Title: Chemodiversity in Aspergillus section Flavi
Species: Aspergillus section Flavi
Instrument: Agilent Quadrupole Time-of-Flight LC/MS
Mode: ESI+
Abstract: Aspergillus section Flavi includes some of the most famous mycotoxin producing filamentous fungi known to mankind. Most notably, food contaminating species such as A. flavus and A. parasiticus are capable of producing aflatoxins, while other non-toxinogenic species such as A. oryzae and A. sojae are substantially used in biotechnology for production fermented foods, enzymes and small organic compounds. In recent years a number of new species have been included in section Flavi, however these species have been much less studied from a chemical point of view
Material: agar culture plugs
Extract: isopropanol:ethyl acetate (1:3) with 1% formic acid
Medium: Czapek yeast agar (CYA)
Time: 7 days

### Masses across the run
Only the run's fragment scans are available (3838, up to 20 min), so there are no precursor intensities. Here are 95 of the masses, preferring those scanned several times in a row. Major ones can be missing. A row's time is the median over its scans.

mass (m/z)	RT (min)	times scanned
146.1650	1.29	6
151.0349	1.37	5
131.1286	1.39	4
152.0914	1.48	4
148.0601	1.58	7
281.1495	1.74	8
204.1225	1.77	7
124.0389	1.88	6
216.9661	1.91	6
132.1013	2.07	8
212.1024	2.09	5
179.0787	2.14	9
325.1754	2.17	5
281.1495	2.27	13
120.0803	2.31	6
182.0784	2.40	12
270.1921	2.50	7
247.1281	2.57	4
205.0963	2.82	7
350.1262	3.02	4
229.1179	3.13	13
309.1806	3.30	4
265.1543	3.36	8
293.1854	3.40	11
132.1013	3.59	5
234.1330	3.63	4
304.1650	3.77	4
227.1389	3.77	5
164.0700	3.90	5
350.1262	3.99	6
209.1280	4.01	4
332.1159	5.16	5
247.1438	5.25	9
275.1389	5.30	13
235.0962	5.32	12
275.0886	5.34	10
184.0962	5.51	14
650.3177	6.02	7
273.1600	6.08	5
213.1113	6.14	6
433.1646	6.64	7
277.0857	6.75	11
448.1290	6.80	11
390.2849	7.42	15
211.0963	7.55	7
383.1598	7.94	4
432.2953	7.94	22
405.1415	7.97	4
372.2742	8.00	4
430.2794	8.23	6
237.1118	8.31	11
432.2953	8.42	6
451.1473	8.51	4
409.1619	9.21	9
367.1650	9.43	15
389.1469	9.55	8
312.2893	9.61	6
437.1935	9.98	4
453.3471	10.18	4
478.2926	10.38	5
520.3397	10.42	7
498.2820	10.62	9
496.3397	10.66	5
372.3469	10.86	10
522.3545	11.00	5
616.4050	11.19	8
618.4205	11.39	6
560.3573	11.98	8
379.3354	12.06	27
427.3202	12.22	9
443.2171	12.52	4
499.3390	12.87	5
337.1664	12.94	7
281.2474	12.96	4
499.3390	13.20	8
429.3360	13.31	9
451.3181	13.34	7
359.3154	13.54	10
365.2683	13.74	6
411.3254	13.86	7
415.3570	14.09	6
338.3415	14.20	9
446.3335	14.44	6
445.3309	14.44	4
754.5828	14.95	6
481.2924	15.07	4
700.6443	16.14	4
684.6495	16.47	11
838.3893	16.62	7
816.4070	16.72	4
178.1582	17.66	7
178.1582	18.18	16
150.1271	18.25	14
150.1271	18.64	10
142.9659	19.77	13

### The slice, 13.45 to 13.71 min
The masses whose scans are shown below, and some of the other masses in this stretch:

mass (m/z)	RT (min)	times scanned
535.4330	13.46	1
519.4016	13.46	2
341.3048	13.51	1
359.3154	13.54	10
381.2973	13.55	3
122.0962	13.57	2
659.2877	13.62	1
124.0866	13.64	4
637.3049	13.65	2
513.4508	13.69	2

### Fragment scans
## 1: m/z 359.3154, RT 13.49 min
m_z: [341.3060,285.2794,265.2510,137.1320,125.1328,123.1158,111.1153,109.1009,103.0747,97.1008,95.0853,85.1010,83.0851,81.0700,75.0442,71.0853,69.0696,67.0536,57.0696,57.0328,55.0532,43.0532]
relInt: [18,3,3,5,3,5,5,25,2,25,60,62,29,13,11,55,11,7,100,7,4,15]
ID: MG 18:0, C21H42O4, [M+H]+ (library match). Compound class: monoacylglycerol.
Annotated peaks:
  137.1320: C10H17+
  123.1158: C9H15+
  109.1009: C8H13+
  97.1008: C7H13+
  95.0853: C7H11+
  85.1010: C6H13+
  83.0851: C6H11+
  81.0700: C6H9+
  75.0442: C3H7O2+
  71.0853: C5H11+
  69.0696: C5H9+
  67.0536: C5H7+
  57.0696: C4H9+
  57.0328: C3H5O+
  55.0532: C4H7+

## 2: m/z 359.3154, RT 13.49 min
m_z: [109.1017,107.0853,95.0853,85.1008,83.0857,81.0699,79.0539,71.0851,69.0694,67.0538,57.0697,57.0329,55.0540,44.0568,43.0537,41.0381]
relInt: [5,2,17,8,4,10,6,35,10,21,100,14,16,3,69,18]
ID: Likely formula C21H42O4 ([M+H]+, ion C21H43O4+). Class: Glycerolipids.
Annotated peaks:
  109.1017: C8H13+
  95.0853: C7H11+
  85.1008: C6H13+
  81.0699: C6H9+
  79.0539: C6H7+
  71.0851: C5H11+
  69.0694: C5H9+
  67.0538: C5H7+
  57.0697: C4H9+
  57.0329: C3H5O+
  55.0540: C4H7+
  43.0537: C3H7+
  41.0381: C3H5+

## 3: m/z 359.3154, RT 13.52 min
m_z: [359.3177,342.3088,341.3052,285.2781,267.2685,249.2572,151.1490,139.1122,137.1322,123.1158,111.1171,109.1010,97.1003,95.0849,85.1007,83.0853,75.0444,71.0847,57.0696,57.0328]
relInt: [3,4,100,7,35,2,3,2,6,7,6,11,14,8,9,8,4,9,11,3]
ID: C21H42O4, [M+H]+: MG 18:0 or an isomer (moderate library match).
Annotated peaks:
  359.3177: precursor
  341.3052: C21H41O3+ (loss of H2O)
  285.2781: C18H37O2+ (loss of C3H6O2)
  267.2685: C18H35O+ (loss of C3H8O3)
  249.2572: C18H33+
  137.1322: C10H17+
  123.1158: C9H15+
  111.1171: C8H15+
  109.1010: C8H13+
  97.1003: C7H13+
  95.0849: C7H11+
  85.1007: C6H13+
  83.0853: C6H11+
  75.0444: C3H7O2+
  71.0847: C5H11+
  57.0696: C4H9+
  57.0328: C3H5O+

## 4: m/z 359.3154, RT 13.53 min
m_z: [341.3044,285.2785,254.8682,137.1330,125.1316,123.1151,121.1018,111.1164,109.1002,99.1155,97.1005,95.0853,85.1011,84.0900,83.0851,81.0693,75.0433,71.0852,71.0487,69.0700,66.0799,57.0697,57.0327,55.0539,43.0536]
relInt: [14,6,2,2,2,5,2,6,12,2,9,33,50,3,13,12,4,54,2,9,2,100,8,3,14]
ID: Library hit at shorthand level: MG 18:0 | C21H42O4 | [M+H]+. The spectrum gives chain length, not branching or attachment site. Belongs to monoacylglycerol.
Annotated peaks:
  341.3044: C21H41O3+ (loss of H2O)
  285.2785: C18H37O2+ (loss of C3H6O2)
  137.1330: C10H17+
  111.1164: C8H15+
  109.1002: C8H13+
  97.1005: C7H13+
  95.0853: C7H11+
  85.1011: C6H13+
  83.0851: C6H11+
  81.0693: C6H9+
  75.0433: C3H7O2+
  71.0852: C5H11+
  71.0487: C4H7O+
  69.0700: C5H9+
  57.0697: C4H9+
  57.0327: C3H5O+
  55.0539: C4H7+

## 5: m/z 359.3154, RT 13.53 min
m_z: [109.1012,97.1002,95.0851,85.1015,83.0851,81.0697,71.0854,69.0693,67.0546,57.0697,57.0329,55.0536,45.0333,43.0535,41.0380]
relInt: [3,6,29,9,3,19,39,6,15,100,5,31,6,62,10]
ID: Likely formula C21H42O4 ([M+H]+, ion C21H43O4+). Class: Glycerolipids.
Annotated peaks:
  97.1002: C7H13+
  95.0851: C7H11+
  85.1015: C6H13+
  81.0697: C6H9+
  71.0854: C5H11+
  69.0693: C5H9+
  67.0546: C5H7+
  57.0697: C4H9+
  57.0329: C3H5O+
  55.0536: C4H7+
  45.0333: C2H5O+
  43.0535: C3H7+
  41.0380: C3H5+

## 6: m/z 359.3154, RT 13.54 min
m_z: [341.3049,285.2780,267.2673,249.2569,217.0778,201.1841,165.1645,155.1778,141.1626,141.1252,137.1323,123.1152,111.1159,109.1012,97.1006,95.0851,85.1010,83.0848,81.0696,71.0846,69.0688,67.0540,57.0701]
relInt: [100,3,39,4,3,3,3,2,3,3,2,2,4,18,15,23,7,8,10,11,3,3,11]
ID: Level 3: C21H42O4 | [M+H]+ | MG 18:0 or isomer.
Annotated peaks:
  341.3049: C21H41O3+ (loss of H2O)
  285.2780: C18H37O2+ (loss of C3H6O2)
  267.2673: C18H35O+ (loss of C3H8O3)
  249.2569: C18H33+
  137.1323: C10H17+
  111.1159: C8H15+
  109.1012: C8H13+
  97.1006: C7H13+
  95.0851: C7H11+
  85.1010: C6H13+
  83.0848: C6H11+
  81.0696: C6H9+
  71.0846: C5H11+
  69.0688: C5H9+
  67.0540: C5H7+
  57.0701: C4H9+

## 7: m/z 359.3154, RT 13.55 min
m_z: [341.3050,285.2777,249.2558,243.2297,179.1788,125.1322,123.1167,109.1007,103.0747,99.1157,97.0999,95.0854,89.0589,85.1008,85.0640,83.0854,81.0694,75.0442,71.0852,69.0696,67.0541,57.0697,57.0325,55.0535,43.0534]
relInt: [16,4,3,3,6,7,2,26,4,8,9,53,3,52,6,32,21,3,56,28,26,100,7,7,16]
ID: [M+H]+ of MG 18:0, C21H42O4; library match, given at the level the spectrum supports.
Annotated peaks:
  341.3050: C21H41O3+ (loss of H2O)
  123.1167: C9H15+
  109.1007: C8H13+
  99.1157: C7H15+
  97.0999: C7H13+
  95.0854: C7H11+
  85.1008: C6H13+
  85.0640: C5H9O+
  83.0854: C6H11+
  81.0694: C6H9+
  75.0442: C3H7O2+
  71.0852: C5H11+
  69.0696: C5H9+
  67.0541: C5H7+
  57.0697: C4H9+
  57.0325: C3H5O+
  55.0535: C4H7+

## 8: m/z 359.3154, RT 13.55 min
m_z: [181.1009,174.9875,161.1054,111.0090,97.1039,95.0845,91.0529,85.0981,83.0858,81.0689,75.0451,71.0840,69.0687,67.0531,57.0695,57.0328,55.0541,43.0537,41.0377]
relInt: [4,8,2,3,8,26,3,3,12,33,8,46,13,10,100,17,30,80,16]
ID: Likely formula C21H42O4 ([M+H]+, ion C21H43O4+). Class: Glycerolipids.
Annotated peaks:
  95.0845: C7H11+
  83.0858: C6H11+
  81.0689: C6H9+
  69.0687: C5H9+
  67.0531: C5H7+
  57.0695: C4H9+
  57.0328: C3H5O+
  55.0541: C4H7+
  43.0537: C3H7+
  41.0377: C3H5+

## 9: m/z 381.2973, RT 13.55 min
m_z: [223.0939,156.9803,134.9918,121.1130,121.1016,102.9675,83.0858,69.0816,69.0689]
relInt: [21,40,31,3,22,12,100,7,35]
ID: Elutes with scan 1, and the two masses fit one molecule, C21H42O4, as [M+H]+ there and [M+Na]+ here. Likely the lipid MG 18:0 (C21H42O4, [M+Na]+). Another ion of the same compound would help confirm this.
Annotated peaks:
  121.1016: C9H13+
  83.0858: C6H11+
  69.0689: C5H9+

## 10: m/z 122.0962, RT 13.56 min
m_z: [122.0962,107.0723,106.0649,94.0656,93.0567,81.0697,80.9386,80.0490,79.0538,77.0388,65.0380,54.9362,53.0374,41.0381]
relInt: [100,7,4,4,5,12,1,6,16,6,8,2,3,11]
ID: Composition C8H12N+; not identified further.
Annotated peaks:
  122.0962: precursor
  107.0723: C7H9N+•
  106.0649: C7H8N+ (loss of CH4)
  94.0656: C6H8N+ (loss of C2H4)
  93.0567: C6H7N+•
  81.0697: C6H9+ (loss of C2H3N)
  80.0490: C5H6N+ (loss of C3H6)
  79.0538: C6H7+ (loss of C2H5N)
  77.0388: C6H5+ (loss of C2H7N)
  65.0380: C5H5+ (loss of C3H7N)
  41.0381: C3H5+ (loss of C5H7N)

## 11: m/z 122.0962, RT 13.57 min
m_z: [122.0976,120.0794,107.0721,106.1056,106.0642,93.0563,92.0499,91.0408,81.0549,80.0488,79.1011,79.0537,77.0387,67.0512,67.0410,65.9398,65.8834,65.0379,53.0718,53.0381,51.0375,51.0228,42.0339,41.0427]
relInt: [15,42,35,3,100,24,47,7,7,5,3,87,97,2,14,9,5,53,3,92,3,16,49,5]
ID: Composition C8H12N+; not identified further.
Annotated peaks:
  107.0721: C7H9N+•
  106.0642: C7H8N+ (loss of CH4)
  93.0563: C6H7N+•
  92.0499: C6H6N+ (loss of C2H6)
  80.0488: C5H6N+ (loss of C3H6)
  79.0537: C6H7+ (loss of C2H5N)
  77.0387: C6H5+ (loss of C2H7N)
  65.0379: C5H5+ (loss of C3H7N)
  53.0381: C4H5+ (loss of C4H7N)
  51.0228: C4H3+ (loss of C4H9N)
  42.0339: C2H4N+ (loss of C6H8)

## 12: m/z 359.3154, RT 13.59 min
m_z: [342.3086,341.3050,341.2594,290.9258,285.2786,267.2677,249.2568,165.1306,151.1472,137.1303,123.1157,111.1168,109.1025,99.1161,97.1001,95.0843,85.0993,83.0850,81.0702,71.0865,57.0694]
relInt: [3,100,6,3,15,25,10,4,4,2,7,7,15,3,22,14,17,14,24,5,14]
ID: Level 3: C21H42O4 | [M+H]+ | MG 18:0 or isomer. Branching and the place of the chain on the backbone are not determined. Class: monoacylglycerol.
Annotated peaks:
  341.3050: C21H41O3+ (loss of H2O)
  285.2786: C18H37O2+ (loss of C3H6O2)
  267.2677: C18H35O+ (loss of C3H8O3)
  249.2568: C18H33+
  151.1472: C11H19+
  123.1157: C9H15+
  111.1168: C8H15+
  99.1161: C7H15+
  97.1001: C7H13+
  95.0843: C7H11+
  83.0850: C6H11+
  81.0702: C6H9+
  57.0694: C4H9+

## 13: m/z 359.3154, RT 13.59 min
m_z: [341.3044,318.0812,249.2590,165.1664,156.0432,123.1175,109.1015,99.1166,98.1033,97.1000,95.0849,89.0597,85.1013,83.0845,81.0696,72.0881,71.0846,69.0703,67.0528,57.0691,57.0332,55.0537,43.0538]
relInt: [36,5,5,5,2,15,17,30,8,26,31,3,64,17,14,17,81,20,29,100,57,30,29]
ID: MG 18:0, C21H42O4, [M+H]+ (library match). Class: monoacylglycerol.
Annotated peaks:
  341.3044: C21H41O3+ (loss of H2O)
  123.1175: C9H15+
  109.1015: C8H13+
  99.1166: C7H15+
  97.1000: C7H13+
  95.0849: C7H11+
  85.1013: C6H13+
  83.0845: C6H11+
  81.0696: C6H9+
  71.0846: C5H11+
  69.0703: C5H9+
  57.0691: C4H9+
  57.0332: C3H5O+
  55.0537: C4H7+

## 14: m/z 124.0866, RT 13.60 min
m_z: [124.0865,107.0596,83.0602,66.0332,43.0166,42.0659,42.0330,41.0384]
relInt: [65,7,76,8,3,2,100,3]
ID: Composition C6H10N3+; not identified further.
Annotated peaks:
  124.0865: precursor
  107.0596: C6H7N2+ (loss of NH3)
  83.0602: C4H7N2+ (loss of C2H3N)
  66.0332: C4H4N+ (loss of C2H6N2)
  42.0330: C2H4N+ (loss of C4H6N2)

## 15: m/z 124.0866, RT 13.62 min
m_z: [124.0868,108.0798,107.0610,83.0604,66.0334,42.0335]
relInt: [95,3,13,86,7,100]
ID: Composition C6H10N3+; not identified further.
Annotated peaks:
  124.0868: precursor
  107.0610: C6H7N2+ (loss of NH3)
  83.0604: C4H7N2+ (loss of C2H3N)
  66.0334: C4H4N+ (loss of C2H6N2)
  42.0335: C2H4N+ (loss of C4H6N2)

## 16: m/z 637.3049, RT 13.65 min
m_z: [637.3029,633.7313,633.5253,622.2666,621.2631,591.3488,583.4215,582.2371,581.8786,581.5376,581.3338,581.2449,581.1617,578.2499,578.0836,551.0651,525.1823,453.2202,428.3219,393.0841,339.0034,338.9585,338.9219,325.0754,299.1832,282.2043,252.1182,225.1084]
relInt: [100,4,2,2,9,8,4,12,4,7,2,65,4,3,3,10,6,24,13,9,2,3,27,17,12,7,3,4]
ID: Best ion formula, uncertain: C33H51O8P2+. This scan alone may not settle the call.

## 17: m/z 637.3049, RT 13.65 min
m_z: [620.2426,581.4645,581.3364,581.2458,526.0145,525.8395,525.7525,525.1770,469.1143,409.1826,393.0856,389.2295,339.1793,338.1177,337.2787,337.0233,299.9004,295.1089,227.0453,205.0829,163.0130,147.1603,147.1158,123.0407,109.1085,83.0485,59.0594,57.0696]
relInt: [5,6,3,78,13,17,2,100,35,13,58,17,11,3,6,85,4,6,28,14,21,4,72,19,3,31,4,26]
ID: [M+H]+ of C33H50O8P2; best candidate, uncertain: CC(C)(C)c1ccc(OP2(=O)OCC3(CO2)COP(=O)(Oc2ccc(C(C)(C)C)cc2C(C)(C)C)OC3)c(C(C)(C)C)c1.
Structure candidates for C33H50O8P2 [M+H]+, most likely first:
  CC(C)(C)c1ccc(OP2(=O)OCC3(CO2)COP(=O)(Oc2ccc(C(C)(C)C)cc2C(C)(C)C)OC3)c(C(C)(C)C)c1 62%
  none of these 38%
Annotated peaks:
  525.1770: C25H35O8P2+
  469.1143: C21H27O8P2+
  393.0856: C15H23O8P2+
  337.0233: C11H15O8P2+
  295.1089: C15H20O4P+
  227.0453: C10H12O4P+
  147.1158: C11H15+
  83.0485: C5H7O+
  57.0696: C4H9+

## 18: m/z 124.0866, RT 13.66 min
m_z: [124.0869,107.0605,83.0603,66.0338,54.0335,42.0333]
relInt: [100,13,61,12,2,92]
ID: Composition C6H10N3+; not identified further.
Annotated peaks:
  124.0869: precursor
  107.0605: C6H7N2+ (loss of NH3)
  83.0603: C4H7N2+ (loss of C2H3N)
  66.0338: C4H4N+ (loss of C2H6N2)
  42.0333: C2H4N+ (loss of C4H6N2)

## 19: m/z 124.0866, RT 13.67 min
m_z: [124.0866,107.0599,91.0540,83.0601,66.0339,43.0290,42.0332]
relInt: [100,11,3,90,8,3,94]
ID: Composition C6H10N3+; not identified further.
Annotated peaks:
  124.0866: precursor
  107.0599: C6H7N2+ (loss of NH3)
  83.0601: C4H7N2+ (loss of C2H3N)
  66.0339: C4H4N+ (loss of C2H6N2)
  42.0332: C2H4N+ (loss of C4H6N2)

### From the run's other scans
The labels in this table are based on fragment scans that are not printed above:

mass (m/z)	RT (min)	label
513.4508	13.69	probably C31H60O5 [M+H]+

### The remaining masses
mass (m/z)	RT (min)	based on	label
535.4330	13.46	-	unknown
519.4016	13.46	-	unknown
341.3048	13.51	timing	probably [M+H-H2O]+ of the molecule that gives 359.3154 (putatively MG 18:0)
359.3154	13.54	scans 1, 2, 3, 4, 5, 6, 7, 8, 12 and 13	putatively MG 18:0, C21H42O4 [M+H]+
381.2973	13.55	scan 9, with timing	probably [M+Na]+ of the molecule that gives 359.3154 (putatively MG 18:0)
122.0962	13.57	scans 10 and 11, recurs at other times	C8H12N+ (perhaps background, or a peak's tail)
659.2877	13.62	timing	probably [M+Na]+ of the molecule that gives 637.3049 (C33H50O8P2), usually a lab contaminant
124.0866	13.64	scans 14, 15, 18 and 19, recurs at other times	C6H10N3+ (perhaps background, or a peak's tail)
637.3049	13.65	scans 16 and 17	tentatively CC(C)(C)c1ccc(OP2(=O)OCC3(CO2)COP(=O)(Oc2ccc(C(C)(C)C)cc2C(C)(C)C)OC3)c(C(C)(C)C)c1, C33H50O8P2 [M+H]+, usually a lab contaminant

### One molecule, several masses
- At 13.54 min, 3 masses probably come from one molecule, putatively MG 18:0 (C21H42O4): 359.3154 [M+H]+, 381.2973 [M+Na]+ and 341.3048 [M+H-H2O]+.
- At 13.65 min, 2 masses probably come from one molecule, tentatively CC(C)(C)c1ccc(OP2(=O)OCC3(CO2)COP(=O)(Oc2ccc(C(C)(C)C)cc2C(C)(C)C)OC3)c(C(C)(C)C)c1 (C33H50O8P2), usually a lab contaminant: 637.3049 [M+H]+ and 659.2877 [M+Na]+.